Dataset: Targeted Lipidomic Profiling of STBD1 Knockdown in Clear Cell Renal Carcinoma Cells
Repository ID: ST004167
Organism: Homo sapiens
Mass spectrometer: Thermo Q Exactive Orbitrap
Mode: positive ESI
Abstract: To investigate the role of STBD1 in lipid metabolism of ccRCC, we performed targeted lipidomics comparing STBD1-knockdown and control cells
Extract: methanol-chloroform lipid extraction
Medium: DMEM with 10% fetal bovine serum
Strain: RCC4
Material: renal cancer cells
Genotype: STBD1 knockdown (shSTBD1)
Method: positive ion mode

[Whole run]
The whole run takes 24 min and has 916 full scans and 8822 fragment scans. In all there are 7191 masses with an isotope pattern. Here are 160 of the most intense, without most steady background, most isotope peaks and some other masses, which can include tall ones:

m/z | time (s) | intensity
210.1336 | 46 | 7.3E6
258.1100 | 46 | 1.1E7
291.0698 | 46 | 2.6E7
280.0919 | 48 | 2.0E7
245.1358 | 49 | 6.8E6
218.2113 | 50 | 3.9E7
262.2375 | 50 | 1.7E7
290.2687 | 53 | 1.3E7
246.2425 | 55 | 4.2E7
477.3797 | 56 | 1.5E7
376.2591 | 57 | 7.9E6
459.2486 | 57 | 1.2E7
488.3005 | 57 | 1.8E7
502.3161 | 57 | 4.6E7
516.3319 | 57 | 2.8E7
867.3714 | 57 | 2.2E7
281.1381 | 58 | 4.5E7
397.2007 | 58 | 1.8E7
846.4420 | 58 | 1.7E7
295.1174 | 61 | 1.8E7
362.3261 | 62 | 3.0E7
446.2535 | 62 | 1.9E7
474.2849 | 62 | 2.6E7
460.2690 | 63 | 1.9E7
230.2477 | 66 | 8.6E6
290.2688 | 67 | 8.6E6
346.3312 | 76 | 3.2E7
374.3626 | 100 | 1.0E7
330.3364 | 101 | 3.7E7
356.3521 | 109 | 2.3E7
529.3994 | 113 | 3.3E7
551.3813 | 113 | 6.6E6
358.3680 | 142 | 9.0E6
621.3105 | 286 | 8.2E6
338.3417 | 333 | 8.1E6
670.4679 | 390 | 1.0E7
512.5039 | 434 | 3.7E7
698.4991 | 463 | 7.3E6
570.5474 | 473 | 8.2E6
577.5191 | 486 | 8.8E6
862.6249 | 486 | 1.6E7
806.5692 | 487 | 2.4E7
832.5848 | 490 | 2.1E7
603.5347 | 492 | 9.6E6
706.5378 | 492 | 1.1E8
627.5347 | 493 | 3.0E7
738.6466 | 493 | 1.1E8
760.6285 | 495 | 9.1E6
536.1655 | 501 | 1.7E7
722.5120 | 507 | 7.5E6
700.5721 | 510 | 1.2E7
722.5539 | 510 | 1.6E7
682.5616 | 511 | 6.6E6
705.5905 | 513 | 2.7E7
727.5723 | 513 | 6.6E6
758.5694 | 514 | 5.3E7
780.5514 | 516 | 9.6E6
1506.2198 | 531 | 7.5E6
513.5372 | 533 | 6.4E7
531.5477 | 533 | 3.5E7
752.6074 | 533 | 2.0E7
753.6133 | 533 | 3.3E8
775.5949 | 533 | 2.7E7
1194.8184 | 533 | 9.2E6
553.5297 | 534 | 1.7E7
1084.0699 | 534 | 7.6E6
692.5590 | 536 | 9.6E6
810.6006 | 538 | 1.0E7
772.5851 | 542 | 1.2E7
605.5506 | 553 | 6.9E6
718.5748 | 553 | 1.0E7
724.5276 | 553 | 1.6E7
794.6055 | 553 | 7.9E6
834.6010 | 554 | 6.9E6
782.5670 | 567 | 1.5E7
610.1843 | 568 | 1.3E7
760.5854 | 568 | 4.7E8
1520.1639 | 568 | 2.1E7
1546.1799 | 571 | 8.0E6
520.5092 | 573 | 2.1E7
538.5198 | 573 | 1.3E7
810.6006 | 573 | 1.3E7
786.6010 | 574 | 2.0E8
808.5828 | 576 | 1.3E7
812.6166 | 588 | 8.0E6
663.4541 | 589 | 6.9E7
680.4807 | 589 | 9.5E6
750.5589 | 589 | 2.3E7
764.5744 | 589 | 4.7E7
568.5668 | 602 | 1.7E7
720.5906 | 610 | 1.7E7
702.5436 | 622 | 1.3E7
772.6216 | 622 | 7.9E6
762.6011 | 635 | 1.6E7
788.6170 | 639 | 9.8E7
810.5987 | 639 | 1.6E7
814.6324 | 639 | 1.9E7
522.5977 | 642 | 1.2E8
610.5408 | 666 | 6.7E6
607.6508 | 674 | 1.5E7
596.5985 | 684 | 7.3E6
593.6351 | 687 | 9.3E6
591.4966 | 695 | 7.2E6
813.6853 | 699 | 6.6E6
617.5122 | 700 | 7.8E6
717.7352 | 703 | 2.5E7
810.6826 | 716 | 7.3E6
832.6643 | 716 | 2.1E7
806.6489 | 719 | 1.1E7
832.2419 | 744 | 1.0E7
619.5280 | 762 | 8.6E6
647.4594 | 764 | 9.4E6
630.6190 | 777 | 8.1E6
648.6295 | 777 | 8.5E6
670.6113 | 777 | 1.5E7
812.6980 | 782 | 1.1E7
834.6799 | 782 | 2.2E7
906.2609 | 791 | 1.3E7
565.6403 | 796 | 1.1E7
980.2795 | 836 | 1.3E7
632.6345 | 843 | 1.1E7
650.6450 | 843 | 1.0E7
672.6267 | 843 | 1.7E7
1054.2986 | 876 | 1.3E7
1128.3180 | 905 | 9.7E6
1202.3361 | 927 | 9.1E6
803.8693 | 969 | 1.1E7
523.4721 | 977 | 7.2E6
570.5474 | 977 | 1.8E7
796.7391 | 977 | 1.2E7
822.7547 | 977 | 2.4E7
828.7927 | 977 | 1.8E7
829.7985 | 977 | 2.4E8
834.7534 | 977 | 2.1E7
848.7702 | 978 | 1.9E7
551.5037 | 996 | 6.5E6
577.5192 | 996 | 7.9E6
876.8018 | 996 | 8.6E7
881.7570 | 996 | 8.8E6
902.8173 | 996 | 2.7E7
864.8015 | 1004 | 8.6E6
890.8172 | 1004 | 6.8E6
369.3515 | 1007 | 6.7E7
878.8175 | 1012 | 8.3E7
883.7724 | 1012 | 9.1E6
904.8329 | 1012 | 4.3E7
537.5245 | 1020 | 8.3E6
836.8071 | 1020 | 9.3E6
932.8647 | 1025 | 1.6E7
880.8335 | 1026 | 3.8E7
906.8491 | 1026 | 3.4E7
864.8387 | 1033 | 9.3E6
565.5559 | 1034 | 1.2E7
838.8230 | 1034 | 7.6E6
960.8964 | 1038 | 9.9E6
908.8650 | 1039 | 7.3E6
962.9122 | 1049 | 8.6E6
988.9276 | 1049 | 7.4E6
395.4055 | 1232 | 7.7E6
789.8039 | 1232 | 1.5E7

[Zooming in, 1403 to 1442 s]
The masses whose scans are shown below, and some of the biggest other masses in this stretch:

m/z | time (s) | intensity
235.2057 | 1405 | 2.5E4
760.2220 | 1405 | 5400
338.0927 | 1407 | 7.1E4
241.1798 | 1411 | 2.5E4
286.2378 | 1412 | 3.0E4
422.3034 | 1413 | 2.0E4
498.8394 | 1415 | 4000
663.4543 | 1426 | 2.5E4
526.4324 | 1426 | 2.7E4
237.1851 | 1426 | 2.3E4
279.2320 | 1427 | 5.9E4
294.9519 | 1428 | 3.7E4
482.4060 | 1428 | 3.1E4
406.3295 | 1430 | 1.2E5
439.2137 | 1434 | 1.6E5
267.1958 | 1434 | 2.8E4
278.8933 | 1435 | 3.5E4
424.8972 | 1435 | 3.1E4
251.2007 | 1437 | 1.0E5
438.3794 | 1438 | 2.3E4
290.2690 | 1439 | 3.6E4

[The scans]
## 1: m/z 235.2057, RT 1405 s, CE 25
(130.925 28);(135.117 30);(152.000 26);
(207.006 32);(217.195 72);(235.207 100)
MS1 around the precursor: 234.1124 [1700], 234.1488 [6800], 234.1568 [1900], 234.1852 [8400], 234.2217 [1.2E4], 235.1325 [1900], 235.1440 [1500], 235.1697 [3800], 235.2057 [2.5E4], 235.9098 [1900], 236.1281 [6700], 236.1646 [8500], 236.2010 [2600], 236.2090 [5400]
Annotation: Tentative composition C16H27O+. (p = 0.88).
Assigned peaks:
- m/z 135.117 C10H15+
- m/z 217.195 C16H25+ loss of H2O
- m/z 235.207 C16H27O+ (precursor)

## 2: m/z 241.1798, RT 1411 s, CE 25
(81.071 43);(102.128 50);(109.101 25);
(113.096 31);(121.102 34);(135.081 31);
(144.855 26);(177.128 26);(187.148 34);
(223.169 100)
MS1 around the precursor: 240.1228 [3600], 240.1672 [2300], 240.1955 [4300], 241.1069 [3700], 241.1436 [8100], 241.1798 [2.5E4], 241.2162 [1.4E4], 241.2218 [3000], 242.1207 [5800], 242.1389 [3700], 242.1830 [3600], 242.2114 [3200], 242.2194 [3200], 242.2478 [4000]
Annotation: Ion formula C14H25O3+; adduct and structure open. This scan alone may not settle the call. (p = 0.97) The spectrum may be mixed.
Assigned peaks:
- m/z 81.071 C6H9+
- m/z 109.101 C8H13+
- m/z 121.102 C9H13+
- m/z 177.128 C12H17O+
- m/z 223.169 C14H23O2+ loss of H2O
Candidates for C14H24O3 [M+H]+, with the chance of each:
- CCCCCCCCCC(=O)OCC#CCO (in silico) (5%)
- oxacyclopentadecane-2,12-dione, O=C1CCCCCCCCCC(=O)OCCC1 (3%)
- none of these (92%)

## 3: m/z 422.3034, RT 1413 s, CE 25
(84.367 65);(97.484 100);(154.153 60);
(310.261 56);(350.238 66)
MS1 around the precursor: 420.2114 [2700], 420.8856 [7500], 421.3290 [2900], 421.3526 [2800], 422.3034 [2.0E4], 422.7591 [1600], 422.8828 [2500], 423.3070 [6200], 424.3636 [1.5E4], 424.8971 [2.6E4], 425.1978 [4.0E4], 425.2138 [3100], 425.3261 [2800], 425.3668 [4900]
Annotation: Tentative composition C23H45KNO3+. This ion alone may not settle the call. Much of the strong signal is not assigned to this ion.

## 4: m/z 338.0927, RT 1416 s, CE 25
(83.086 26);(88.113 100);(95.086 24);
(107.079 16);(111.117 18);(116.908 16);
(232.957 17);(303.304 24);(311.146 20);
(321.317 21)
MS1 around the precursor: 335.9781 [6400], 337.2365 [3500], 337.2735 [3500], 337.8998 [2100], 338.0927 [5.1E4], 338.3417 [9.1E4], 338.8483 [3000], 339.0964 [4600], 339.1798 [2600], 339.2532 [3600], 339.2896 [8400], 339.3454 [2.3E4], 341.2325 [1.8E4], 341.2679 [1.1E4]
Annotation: Small ions: 111.117 C8H15+, 95.086 C7H11+, 88.113 C5H14N+, 83.086 C6H11+. Formula: undetermined. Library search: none. The spectrum may be mixed.

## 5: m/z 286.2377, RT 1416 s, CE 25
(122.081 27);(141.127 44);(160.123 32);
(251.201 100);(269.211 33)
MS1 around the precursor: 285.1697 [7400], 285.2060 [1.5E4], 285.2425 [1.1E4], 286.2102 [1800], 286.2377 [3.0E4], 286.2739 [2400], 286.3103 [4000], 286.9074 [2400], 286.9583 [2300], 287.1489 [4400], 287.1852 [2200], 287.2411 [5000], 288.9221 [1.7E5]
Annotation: Ion formula C16H32NO3+; adduct and structure open.

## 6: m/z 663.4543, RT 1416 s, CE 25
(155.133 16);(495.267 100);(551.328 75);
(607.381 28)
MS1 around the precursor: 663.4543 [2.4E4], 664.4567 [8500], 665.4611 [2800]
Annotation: [M+H]+ of C42H63O4P; best candidate, uncertain: Tris(2,4-di-tert-butylphenyl)phosphate, CC(C)(C)c1ccc(OP(=O)(Oc2ccc(C(C)(C)C)cc2C(C)(C)C)Oc2ccc(C(C)(C)C)cc2C(C)(C)C)c(C(C)(C)C)c1.

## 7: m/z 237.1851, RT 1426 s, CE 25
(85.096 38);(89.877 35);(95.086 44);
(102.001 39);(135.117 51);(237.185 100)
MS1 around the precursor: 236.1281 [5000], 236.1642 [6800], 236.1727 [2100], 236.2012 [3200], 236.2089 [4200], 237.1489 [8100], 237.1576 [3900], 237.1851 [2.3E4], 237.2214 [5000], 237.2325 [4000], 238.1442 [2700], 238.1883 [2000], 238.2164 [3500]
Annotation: Ion formula C15H25O2+; adduct and structure open.

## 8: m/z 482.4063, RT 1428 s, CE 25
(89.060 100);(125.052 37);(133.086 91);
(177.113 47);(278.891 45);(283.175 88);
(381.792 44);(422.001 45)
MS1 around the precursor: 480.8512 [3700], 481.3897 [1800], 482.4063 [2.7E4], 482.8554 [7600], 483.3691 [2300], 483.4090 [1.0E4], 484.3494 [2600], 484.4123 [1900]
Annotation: Ion formula C25H56NO7+; adduct and structure open. This scan alone may not settle the call.

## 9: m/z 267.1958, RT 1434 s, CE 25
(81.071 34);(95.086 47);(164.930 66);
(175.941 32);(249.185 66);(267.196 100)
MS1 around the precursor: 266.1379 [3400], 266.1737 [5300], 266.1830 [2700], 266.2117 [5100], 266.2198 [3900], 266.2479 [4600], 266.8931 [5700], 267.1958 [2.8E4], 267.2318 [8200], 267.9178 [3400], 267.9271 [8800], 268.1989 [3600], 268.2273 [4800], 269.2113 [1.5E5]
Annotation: Tentative composition C16H27O3+.

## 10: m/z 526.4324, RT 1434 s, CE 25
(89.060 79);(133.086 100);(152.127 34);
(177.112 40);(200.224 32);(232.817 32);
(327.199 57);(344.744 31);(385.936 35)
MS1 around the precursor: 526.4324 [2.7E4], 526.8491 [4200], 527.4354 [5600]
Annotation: Tentative composition C27H60NO8+. This scan alone may not settle the call.

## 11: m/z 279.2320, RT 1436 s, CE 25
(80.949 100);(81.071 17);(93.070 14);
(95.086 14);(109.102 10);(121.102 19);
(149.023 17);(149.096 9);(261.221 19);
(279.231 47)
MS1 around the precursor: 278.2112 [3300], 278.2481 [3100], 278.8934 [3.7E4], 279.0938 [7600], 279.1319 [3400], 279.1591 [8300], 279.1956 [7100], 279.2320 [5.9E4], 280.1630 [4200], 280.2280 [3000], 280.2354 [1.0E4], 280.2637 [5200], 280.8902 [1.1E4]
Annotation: Ion formula C18H31O2+; adduct and structure open. The spectrum may be mixed.

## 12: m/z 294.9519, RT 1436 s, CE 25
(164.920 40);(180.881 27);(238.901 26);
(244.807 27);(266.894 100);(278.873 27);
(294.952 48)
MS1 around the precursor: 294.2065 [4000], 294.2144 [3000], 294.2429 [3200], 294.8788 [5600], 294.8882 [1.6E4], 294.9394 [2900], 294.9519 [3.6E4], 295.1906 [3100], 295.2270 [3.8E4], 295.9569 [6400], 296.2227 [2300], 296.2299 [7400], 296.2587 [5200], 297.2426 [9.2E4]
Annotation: Likely inorganic or metal-containing ion. (p = 0.65) The spectrum may be mixed.

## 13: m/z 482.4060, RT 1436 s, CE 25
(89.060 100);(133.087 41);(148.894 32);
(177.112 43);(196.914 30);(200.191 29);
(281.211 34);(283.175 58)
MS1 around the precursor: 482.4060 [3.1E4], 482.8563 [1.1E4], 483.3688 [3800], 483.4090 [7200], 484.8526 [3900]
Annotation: [M+NH4]+ of C25H52O7; a weak lead is CCCCCCCCCCCCCOCCOCCOCCOCCOCCOCCO or something close to it. (p = 0.51). Likely class: Organooxygen compounds.
Candidates for C25H52O7 [M+NH4]+, with the chance of each:
- CCCCCCCCCCCCCOCCOCCOCCOCCOCCOCCO (30%)
- none of these (70%)

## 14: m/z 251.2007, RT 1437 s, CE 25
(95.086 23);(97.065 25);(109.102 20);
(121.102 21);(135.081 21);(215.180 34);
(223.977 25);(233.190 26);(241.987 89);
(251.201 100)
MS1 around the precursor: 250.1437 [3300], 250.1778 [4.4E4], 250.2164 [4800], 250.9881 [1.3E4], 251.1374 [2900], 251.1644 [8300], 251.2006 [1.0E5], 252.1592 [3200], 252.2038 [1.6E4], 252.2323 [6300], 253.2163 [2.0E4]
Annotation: Ion formula C16H27O2+; adduct and structure open. (p = 0.91).
Assigned peaks:
- m/z 95.086 C7H11+
- m/z 97.065 C6H9O+
- m/z 109.102 C8H13+
- m/z 121.102 C9H13+
- m/z 135.081 C9H11O+
- m/z 215.180 C16H23+ loss of 2 H2O
- m/z 233.190 C16H25O+ loss of H2O
- m/z 251.201 C16H27O2+ (precursor)

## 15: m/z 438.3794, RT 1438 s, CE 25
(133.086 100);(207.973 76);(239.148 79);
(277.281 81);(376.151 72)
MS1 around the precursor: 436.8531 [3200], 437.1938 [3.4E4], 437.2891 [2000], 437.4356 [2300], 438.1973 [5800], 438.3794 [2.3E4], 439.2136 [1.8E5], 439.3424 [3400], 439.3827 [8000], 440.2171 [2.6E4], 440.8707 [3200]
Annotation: Ion formula C23H52NO6+; adduct and structure open. This scan alone may not settle the call.

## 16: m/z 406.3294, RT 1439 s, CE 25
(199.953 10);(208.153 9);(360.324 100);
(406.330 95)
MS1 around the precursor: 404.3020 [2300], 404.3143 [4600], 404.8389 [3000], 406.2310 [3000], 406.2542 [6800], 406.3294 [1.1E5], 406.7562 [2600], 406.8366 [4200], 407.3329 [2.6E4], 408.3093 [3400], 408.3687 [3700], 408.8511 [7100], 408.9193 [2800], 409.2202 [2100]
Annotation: Tentative composition C23H45NNaO3+.

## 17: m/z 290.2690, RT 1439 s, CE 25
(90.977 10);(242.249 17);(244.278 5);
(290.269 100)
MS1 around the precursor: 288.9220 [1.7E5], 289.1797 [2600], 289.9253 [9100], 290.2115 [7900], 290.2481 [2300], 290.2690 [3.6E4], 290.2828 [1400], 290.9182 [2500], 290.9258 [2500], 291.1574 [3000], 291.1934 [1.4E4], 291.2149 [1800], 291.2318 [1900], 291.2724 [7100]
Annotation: Tentative composition C16H36NO3+. (p = 0.79).
Assigned peaks:
- m/z 242.249 C15H32NO+ loss of CH4O2
- m/z 290.269 C16H36NO3+ (precursor)
Candidates for C16H32O3 [M+NH4]+, with the chance of each:
- 16-hydroxypalmitic acid, O=C(O)CCCCCCCCCCCCCCCO (11%)
- none of these (89%)

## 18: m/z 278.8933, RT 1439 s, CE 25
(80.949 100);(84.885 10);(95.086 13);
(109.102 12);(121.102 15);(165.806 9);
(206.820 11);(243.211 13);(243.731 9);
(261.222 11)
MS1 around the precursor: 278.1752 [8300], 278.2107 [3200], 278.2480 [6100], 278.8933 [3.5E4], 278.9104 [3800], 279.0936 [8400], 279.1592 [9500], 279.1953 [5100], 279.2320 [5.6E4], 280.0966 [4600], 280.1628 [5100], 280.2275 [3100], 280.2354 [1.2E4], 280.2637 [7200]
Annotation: Likely inorganic or metal-containing ion. This scan alone may not settle the call. (p = 0.78) The spectrum may be mixed.

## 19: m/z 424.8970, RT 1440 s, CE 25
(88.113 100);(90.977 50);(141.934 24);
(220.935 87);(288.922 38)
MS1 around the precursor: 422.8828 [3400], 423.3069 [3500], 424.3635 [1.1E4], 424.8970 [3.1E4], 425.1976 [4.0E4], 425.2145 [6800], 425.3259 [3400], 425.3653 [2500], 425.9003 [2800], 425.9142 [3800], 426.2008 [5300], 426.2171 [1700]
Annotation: Likely inorganic or metal-containing ion. (p = 0.65) The spectrum may be mixed.

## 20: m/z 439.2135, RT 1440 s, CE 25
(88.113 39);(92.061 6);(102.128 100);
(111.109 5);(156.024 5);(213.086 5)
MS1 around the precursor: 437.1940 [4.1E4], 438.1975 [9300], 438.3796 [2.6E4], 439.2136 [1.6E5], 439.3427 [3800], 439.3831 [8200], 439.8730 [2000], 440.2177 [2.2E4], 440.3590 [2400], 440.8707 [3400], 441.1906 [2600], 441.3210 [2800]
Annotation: Small ions: 102.128 C6H16N+, 88.113 C5H14N+. Formula: undetermined. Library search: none.

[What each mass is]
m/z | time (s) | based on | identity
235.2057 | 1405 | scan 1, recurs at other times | tentatively C16H27O+ (perhaps background, or a peak's tail)
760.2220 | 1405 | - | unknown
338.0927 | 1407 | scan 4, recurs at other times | unknown (perhaps background, or a peak's tail)
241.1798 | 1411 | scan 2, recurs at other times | probably C14H25O3+ (the spectrum may be mixed) (perhaps background, or a peak's tail)
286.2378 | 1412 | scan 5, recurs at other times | probably C16H32NO3+ (perhaps background, or a peak's tail)
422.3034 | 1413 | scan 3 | tentatively C23H45KNO3+ (the spectrum may be mixed)
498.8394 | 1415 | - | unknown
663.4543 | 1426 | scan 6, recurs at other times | tentatively Tris(2,4-di-tert-butylphenyl)phosphate, C42H63O4P [M+H]+, usually a lab contaminant (perhaps background, or a peak's tail)
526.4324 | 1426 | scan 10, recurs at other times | tentatively C27H60NO8+ (perhaps background, or a peak's tail)
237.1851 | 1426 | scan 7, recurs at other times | probably C15H25O2+ (perhaps background, or a peak's tail)
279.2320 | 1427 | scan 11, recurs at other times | probably C18H31O2+ (the spectrum may be mixed) (perhaps background, or a peak's tail)
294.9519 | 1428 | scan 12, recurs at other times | probably an inorganic or metal-containing ion (perhaps background, or a peak's tail)
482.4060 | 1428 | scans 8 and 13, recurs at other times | tentatively CCCCCCCCCCCCCOCCOCCOCCOCCOCCOCCO or an isomer, C25H52O7 [M+NH4]+, usually a lab contaminant (perhaps background, or a peak's tail)
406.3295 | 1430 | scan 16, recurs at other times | tentatively C23H45NNaO3+ (perhaps background, or a peak's tail)
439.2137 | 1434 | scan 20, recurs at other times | unknown (perhaps background, or a peak's tail)
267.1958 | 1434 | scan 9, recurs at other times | tentatively C16H27O3+ (perhaps background, or a peak's tail)
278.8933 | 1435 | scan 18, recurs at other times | probably an inorganic or metal-containing ion (perhaps background, or a peak's tail)
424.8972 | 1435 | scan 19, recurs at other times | probably an inorganic or metal-containing ion (perhaps background, or a peak's tail)
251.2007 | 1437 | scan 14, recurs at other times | C16H27O2+ (perhaps background, or a peak's tail)
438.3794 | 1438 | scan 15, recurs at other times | probably C23H52NO6+ (perhaps background, or a peak's tail)
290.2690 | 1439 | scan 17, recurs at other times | tentatively C16H36NO3+ (perhaps background, or a peak's tail)